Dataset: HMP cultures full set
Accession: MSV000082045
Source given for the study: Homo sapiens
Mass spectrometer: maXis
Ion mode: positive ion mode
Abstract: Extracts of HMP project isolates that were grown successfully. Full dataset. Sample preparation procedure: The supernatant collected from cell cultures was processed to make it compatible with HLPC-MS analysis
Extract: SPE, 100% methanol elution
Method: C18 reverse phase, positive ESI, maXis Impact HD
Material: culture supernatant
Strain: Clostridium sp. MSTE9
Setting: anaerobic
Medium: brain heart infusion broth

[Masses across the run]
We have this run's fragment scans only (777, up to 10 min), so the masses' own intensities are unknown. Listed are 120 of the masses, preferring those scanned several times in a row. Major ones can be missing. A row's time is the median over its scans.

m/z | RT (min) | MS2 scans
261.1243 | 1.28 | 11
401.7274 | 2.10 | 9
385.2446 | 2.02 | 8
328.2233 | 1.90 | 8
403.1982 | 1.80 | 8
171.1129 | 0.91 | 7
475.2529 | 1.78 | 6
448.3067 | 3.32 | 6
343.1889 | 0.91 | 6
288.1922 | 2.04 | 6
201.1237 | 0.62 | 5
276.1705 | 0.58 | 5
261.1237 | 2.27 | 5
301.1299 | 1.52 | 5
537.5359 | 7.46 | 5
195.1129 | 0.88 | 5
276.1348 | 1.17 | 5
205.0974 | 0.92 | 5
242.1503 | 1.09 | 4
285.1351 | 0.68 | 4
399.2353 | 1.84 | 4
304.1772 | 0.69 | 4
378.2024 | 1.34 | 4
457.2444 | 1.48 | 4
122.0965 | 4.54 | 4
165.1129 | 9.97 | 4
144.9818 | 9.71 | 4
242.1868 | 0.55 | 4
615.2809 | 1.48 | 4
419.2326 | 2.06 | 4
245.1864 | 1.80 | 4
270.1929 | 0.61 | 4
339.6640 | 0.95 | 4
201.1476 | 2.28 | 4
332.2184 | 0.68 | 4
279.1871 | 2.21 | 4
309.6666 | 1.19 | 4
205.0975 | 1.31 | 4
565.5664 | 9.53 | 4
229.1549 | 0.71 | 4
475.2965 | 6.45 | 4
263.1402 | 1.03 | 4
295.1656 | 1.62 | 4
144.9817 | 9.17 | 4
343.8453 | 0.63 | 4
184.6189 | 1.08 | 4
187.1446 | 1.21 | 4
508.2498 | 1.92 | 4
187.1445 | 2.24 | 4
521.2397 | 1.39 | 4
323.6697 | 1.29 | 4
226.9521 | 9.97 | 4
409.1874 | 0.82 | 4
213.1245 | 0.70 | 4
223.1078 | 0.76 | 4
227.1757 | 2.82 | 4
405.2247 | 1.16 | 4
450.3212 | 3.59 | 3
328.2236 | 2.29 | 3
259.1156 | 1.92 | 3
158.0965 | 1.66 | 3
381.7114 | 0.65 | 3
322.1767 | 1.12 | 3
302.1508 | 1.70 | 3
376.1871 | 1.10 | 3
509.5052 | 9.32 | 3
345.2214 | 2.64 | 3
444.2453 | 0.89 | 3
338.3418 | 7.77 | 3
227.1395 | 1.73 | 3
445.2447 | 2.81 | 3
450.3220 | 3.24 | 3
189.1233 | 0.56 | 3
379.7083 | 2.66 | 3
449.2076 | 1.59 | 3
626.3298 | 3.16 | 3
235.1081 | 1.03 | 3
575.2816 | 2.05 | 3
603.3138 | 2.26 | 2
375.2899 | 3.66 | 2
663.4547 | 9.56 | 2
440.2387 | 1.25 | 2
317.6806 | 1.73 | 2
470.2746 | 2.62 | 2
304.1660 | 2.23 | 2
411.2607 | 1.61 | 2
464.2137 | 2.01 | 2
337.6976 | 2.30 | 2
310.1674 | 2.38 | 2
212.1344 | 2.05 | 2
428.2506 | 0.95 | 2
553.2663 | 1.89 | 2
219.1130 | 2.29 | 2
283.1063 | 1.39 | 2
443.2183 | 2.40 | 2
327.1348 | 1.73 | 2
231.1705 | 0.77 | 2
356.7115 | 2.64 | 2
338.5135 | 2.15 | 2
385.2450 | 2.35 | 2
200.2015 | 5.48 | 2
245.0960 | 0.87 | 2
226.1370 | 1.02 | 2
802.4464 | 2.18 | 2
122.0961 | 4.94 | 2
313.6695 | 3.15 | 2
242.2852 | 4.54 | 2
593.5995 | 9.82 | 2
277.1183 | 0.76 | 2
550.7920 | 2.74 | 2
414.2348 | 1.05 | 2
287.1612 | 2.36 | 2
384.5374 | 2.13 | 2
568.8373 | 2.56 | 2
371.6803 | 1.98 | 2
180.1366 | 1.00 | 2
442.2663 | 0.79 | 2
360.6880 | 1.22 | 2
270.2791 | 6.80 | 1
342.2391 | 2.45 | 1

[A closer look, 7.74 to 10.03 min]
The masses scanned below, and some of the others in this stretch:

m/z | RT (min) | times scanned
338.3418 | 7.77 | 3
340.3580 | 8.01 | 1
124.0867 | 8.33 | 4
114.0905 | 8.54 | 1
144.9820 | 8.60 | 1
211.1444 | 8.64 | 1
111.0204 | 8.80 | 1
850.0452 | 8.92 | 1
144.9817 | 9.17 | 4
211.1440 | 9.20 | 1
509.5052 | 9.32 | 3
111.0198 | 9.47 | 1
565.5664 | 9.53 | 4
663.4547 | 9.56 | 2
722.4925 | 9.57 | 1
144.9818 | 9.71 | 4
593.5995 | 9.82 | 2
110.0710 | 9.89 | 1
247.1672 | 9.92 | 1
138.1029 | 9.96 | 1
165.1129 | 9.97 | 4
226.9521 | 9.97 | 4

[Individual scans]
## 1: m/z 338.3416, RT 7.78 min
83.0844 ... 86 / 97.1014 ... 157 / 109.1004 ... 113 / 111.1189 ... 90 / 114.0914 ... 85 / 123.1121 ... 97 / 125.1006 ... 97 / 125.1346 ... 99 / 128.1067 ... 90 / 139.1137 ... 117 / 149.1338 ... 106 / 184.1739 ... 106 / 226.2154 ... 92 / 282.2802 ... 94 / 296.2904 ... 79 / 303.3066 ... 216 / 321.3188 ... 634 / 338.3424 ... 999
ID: Composition C22H44NO+; not identified further.

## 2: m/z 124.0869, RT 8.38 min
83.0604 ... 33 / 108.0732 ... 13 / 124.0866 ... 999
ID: Composition C6H10N3+; not identified further. A better scan would help confirm this. (p = 0.90).
Annotated peaks: m/z 83.0604 C4H7N2+ (loss of C2H3N); m/z 124.0866 precursor

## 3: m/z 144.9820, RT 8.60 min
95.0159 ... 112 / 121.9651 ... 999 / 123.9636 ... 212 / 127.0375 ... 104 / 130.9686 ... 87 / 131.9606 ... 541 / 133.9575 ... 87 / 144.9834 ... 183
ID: Likely inorganic or metal-containing ion. (p = 0.80)

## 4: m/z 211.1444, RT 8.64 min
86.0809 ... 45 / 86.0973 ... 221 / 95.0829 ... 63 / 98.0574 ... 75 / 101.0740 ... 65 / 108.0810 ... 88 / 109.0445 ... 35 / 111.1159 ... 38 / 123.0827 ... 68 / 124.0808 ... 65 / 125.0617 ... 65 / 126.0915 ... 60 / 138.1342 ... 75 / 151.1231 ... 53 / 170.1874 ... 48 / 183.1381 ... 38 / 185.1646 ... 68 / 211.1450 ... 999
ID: Likely formula C11H18N2O2 ([M+H]+, ion C11H19N2O2+).

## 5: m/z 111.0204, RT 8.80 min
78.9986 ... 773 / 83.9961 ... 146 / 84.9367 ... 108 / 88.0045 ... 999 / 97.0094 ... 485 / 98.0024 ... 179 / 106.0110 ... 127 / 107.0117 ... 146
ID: Best ion formula, uncertain: C2H8O3P+. A better scan would help confirm this. Some main peaks are unassigned, so the spectrum may be mixed.

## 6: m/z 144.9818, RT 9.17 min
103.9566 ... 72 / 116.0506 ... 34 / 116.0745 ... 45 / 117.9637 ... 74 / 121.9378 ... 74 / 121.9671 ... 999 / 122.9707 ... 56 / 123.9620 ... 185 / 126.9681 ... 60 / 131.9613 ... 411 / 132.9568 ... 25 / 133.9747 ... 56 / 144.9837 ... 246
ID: Likely inorganic or metal-containing ion. (p = 0.80)

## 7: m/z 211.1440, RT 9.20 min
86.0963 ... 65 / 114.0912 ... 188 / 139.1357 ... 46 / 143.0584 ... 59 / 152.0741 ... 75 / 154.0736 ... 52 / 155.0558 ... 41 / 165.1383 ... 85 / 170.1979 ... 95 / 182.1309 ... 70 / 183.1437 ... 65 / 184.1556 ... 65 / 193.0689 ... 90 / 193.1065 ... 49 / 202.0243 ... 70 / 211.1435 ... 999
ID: Tentatively Cyclo(proline-leucine), CC(C)CC1NC(=O)C2CCCN2C1=O or a related isomer (C11H18N2O2, [M+H]+).

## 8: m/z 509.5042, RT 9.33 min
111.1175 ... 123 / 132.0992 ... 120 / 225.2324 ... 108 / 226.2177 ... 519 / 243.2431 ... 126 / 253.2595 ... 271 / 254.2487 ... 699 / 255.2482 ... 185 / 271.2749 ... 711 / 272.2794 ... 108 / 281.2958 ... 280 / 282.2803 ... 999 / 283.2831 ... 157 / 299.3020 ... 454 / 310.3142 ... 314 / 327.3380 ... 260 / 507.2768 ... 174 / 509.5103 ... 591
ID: By mass alone: 111.1175 C8H15+. Candidate ion formulas, none certain: C32H65N2O2+, score 0.35. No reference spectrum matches.

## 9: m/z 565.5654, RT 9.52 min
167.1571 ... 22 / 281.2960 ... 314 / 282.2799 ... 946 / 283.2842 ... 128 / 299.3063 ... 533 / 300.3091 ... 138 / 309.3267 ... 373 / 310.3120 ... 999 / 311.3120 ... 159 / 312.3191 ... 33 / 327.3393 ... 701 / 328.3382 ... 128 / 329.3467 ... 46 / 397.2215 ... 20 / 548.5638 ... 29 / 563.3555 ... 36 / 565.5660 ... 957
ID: [M+H]+ of C36H72N2O2; probably N-[2-(hexadecanoylamino)ethyl]octadecanamide, CCCCCCCCCCCCCCCCCC(=O)NCCNC(=O)CCCCCCCCCCCCCCC or a near isomer. (p = 0.72).
Annotated peaks: m/z 281.2960 C18H37N2+; m/z 282.2799 C18H36NO+; m/z 299.3063 C18H39N2O+; m/z 309.3267 C20H41N2+; m/z 310.3120 C20H40NO+; m/z 565.5660 precursor

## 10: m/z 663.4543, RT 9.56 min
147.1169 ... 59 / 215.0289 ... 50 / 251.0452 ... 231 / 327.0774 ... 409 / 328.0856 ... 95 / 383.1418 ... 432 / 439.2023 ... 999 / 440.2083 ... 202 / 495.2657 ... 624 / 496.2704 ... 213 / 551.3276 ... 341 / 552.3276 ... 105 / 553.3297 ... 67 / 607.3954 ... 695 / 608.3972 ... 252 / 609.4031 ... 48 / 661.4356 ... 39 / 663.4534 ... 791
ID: Likely Tris(2,4-di-tert-butylphenyl)phosphate, CC(C)(C)c1ccc(OP(=O)(Oc2ccc(C(C)(C)C)cc2C(C)(C)C)Oc2ccc(C(C)(C)C)cc2C(C)(C)C)c(C(C)(C)C)c1 (C42H63O4P, [M+H]+). (p = 0.80). Class: Organic phosphoric acids and derivatives.
Annotated peaks: m/z 147.1169 C11H15+; m/z 251.0452 C12H12O4P+; m/z 383.1418 C22H24O4P+; m/z 439.2023 C26H32O4P+; m/z 495.2657 C30H40O4P+; m/z 551.3276 C34H48O4P+; m/z 663.4534 precursor
Chance of each structure for C42H63O4P [M+H]+: Tris(2,4-di-tert-butylphenyl)phosphate, CC(C)(C)c1ccc(OP(=O)(Oc2ccc(C(C)(C)C)cc2C(C)(C)C)Oc2ccc(C(C)(C)C)cc2C(C)(C)C)c(C(C)(C)C)c1, p=0.80; not listed, p=0.20

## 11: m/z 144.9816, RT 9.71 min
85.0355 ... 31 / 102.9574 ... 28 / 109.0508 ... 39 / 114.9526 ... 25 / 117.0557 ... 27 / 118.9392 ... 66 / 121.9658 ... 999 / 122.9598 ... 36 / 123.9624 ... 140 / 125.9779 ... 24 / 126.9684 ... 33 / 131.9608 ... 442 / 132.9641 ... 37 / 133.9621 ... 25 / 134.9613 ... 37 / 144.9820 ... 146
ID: Likely inorganic or metal-containing ion. (p = 0.80)

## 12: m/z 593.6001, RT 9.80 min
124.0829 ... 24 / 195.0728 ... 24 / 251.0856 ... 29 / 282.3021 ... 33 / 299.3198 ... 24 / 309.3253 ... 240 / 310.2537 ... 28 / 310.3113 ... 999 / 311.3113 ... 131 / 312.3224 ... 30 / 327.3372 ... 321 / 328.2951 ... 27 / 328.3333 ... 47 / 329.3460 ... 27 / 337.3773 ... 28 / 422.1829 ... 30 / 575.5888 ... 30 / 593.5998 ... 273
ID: [M+H]+ of C38H76N2O2; probably CCCCCCCCCCCCCCCCCC(=O)NCCNC(=O)CCCCCCCCCCCCCCCCC or a near isomer. (p = 0.73). Class: Fatty Acyls.
Annotated peaks: m/z 309.3253 C20H41N2+; m/z 310.3113 C20H40NO+; m/z 327.3372 C20H43N2O+; m/z 593.5998 precursor

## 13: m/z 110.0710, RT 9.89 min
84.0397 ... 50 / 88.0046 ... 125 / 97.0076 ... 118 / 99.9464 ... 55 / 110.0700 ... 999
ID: Likely formula C5H7N3 ([M+H]+, ion C5H8N3+).

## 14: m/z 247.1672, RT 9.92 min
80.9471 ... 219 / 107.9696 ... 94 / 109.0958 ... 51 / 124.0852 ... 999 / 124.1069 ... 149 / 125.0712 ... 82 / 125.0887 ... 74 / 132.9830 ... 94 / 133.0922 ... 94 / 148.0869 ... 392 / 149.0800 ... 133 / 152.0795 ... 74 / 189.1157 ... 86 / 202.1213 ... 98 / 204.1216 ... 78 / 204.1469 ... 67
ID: Best ion formula, uncertain: C12H19N6+. A better scan would help confirm this. Some main peaks are unassigned, so the spectrum may be mixed.

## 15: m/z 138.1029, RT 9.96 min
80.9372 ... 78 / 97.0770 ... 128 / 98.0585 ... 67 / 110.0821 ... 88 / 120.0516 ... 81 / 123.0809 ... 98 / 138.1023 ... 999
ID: Best ion formula, uncertain: C7H12N3+.

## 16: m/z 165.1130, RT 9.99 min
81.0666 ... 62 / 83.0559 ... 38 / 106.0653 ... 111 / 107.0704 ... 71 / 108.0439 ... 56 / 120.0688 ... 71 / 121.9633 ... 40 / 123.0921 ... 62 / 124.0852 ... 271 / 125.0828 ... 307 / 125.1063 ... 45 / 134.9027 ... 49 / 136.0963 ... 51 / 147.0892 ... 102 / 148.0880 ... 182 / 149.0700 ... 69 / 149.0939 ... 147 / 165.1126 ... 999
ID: Best ion formula, uncertain: C8H13N4+.

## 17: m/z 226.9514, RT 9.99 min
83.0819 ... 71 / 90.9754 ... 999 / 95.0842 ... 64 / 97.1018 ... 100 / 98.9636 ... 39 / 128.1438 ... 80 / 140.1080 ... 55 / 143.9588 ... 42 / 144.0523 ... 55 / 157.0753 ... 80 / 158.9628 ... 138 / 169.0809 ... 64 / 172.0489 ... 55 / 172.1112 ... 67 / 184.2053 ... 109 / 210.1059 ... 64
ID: Likely salt cluster ion. (p = 0.97)

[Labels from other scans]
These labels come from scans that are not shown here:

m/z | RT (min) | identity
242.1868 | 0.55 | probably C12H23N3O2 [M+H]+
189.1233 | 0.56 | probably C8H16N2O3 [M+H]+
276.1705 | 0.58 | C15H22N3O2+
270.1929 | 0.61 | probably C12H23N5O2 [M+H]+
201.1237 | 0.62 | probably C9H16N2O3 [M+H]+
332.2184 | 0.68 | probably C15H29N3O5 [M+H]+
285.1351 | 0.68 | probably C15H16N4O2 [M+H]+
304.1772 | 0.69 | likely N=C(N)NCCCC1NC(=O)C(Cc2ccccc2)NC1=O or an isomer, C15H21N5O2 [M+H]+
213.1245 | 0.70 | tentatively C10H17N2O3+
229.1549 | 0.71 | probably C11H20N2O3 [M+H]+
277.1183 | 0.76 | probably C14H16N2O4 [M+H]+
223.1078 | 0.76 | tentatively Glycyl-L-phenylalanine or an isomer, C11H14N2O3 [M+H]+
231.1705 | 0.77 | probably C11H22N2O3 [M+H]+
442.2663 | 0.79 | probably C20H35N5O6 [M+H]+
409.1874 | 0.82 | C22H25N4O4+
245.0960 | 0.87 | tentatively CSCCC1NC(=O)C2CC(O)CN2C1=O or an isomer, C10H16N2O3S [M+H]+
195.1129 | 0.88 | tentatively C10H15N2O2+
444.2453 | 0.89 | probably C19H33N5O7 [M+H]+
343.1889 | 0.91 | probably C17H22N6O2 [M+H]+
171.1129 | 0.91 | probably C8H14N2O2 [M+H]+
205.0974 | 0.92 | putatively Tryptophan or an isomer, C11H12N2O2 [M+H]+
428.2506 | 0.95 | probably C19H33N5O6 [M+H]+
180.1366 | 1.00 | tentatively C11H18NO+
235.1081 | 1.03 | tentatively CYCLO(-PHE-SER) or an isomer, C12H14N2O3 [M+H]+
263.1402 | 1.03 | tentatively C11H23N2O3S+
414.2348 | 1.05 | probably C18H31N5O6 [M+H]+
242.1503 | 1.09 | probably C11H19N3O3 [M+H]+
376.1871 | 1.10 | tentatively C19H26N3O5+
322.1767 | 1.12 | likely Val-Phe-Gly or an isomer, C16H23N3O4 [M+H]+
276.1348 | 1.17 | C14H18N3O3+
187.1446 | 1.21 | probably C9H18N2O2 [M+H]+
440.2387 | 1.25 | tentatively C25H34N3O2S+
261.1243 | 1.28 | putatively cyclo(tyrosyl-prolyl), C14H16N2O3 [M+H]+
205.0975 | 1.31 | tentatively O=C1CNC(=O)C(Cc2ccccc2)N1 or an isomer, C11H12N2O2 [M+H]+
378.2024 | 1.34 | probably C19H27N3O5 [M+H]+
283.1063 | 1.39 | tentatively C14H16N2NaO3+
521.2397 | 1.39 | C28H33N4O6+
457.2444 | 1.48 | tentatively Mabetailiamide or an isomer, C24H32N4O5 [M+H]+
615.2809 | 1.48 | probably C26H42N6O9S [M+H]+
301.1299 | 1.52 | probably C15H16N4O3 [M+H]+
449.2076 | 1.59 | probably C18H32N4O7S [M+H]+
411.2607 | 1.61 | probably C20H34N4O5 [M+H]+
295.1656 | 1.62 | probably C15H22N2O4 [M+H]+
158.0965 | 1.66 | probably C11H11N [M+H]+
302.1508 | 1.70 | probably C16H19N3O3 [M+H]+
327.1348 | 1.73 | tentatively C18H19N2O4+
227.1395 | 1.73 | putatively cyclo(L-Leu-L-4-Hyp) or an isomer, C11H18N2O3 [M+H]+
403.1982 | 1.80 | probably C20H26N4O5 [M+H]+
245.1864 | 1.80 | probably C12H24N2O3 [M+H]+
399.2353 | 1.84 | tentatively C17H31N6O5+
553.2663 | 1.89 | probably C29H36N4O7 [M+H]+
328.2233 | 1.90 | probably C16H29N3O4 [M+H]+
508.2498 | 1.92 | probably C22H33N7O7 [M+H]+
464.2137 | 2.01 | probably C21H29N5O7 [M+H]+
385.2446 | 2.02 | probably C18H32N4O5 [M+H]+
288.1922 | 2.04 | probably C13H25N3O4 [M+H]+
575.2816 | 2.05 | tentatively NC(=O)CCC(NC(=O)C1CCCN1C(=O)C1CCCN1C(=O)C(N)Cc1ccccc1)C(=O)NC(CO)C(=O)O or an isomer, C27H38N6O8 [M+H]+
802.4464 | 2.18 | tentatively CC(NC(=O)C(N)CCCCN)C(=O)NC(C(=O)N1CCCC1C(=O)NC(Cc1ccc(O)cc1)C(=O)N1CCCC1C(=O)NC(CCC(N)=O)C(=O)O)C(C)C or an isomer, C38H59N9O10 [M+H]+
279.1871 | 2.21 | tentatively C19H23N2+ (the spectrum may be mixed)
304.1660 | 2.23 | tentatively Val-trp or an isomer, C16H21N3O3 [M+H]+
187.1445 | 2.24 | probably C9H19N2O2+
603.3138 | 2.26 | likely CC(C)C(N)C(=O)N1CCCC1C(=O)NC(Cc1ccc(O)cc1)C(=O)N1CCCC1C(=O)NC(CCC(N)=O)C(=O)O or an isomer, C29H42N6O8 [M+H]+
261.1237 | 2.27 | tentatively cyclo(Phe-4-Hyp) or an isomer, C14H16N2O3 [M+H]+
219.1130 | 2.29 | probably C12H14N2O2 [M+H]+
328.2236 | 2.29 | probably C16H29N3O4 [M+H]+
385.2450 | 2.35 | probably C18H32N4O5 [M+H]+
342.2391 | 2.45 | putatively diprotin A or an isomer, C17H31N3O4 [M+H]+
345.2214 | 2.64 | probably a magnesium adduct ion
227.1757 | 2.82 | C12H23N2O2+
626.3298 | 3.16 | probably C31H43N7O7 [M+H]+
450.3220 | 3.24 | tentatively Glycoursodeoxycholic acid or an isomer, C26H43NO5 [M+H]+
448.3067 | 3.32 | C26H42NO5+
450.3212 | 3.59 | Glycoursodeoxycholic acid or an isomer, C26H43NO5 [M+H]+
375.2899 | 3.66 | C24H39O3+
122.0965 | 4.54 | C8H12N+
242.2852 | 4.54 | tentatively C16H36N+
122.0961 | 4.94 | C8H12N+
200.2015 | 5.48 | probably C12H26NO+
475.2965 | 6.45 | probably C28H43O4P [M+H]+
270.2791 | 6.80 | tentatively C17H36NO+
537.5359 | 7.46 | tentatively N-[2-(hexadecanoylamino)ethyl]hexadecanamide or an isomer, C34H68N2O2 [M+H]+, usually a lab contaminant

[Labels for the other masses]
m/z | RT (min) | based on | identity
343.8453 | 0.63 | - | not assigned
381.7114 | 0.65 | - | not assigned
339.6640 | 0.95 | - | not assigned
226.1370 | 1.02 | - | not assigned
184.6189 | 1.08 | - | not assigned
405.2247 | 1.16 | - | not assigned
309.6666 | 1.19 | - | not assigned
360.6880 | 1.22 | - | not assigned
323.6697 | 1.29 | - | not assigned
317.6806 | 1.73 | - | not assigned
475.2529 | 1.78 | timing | probably [2M+Na]+ of the molecule that gives 227.1395 (putatively cyclo(L-Leu-L-4-Hyp) or an isomer)
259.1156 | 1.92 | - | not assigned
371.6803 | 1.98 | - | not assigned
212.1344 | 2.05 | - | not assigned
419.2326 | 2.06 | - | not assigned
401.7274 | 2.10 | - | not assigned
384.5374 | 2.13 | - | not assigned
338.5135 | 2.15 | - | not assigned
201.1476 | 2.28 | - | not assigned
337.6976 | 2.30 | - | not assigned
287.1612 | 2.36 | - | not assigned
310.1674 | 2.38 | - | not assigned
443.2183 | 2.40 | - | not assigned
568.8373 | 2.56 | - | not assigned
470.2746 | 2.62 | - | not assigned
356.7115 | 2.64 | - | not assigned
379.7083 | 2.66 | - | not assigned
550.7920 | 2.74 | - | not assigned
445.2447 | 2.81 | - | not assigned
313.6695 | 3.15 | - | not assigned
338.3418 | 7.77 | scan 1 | probably C22H44NO+
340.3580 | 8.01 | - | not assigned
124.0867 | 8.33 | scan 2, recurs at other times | probably C6H10N3+ (perhaps background, or a peak's tail)
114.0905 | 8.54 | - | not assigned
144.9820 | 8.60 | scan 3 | probably an inorganic or metal-containing ion
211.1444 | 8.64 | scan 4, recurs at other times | probably C11H18N2O2 [M+H]+ (perhaps background, or a peak's tail)
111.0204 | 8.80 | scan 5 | tentatively C2H8O3P+ (the spectrum may be mixed)
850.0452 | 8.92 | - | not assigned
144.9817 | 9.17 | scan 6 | probably an inorganic or metal-containing ion
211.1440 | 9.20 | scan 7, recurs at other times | tentatively Cyclo(proline-leucine) or an isomer, C11H18N2O2 [M+H]+ (perhaps background, or a peak's tail)
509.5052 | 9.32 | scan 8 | not assigned
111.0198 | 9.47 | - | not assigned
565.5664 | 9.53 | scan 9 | likely N-[2-(hexadecanoylamino)ethyl]octadecanamide or an isomer, C36H72N2O2 [M+H]+, usually a lab contaminant
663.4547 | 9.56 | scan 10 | likely Tris(2,4-di-tert-butylphenyl)phosphate, C42H63O4P [M+H]+, usually a lab contaminant
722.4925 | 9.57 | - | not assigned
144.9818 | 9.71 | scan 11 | probably an inorganic or metal-containing ion
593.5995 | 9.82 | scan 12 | likely CCCCCCCCCCCCCCCCCC(=O)NCCNC(=O)CCCCCCCCCCCCCCCCC or an isomer, C38H76N2O2 [M+H]+, usually a lab contaminant
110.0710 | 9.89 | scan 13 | probably C5H7N3 [M+H]+
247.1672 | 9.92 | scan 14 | tentatively C12H19N6+ (the spectrum may be mixed)
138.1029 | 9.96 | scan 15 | tentatively C7H12N3+
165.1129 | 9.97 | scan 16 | tentatively C8H13N4+
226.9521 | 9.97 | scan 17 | probably a salt cluster ion

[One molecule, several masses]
- At 1.73 min, 2 masses probably come from one molecule, putatively cyclo(L-Leu-L-4-Hyp) or an isomer (C11H18N2O3): 227.1395 [M+H]+ and 475.2529 [2M+Na]+.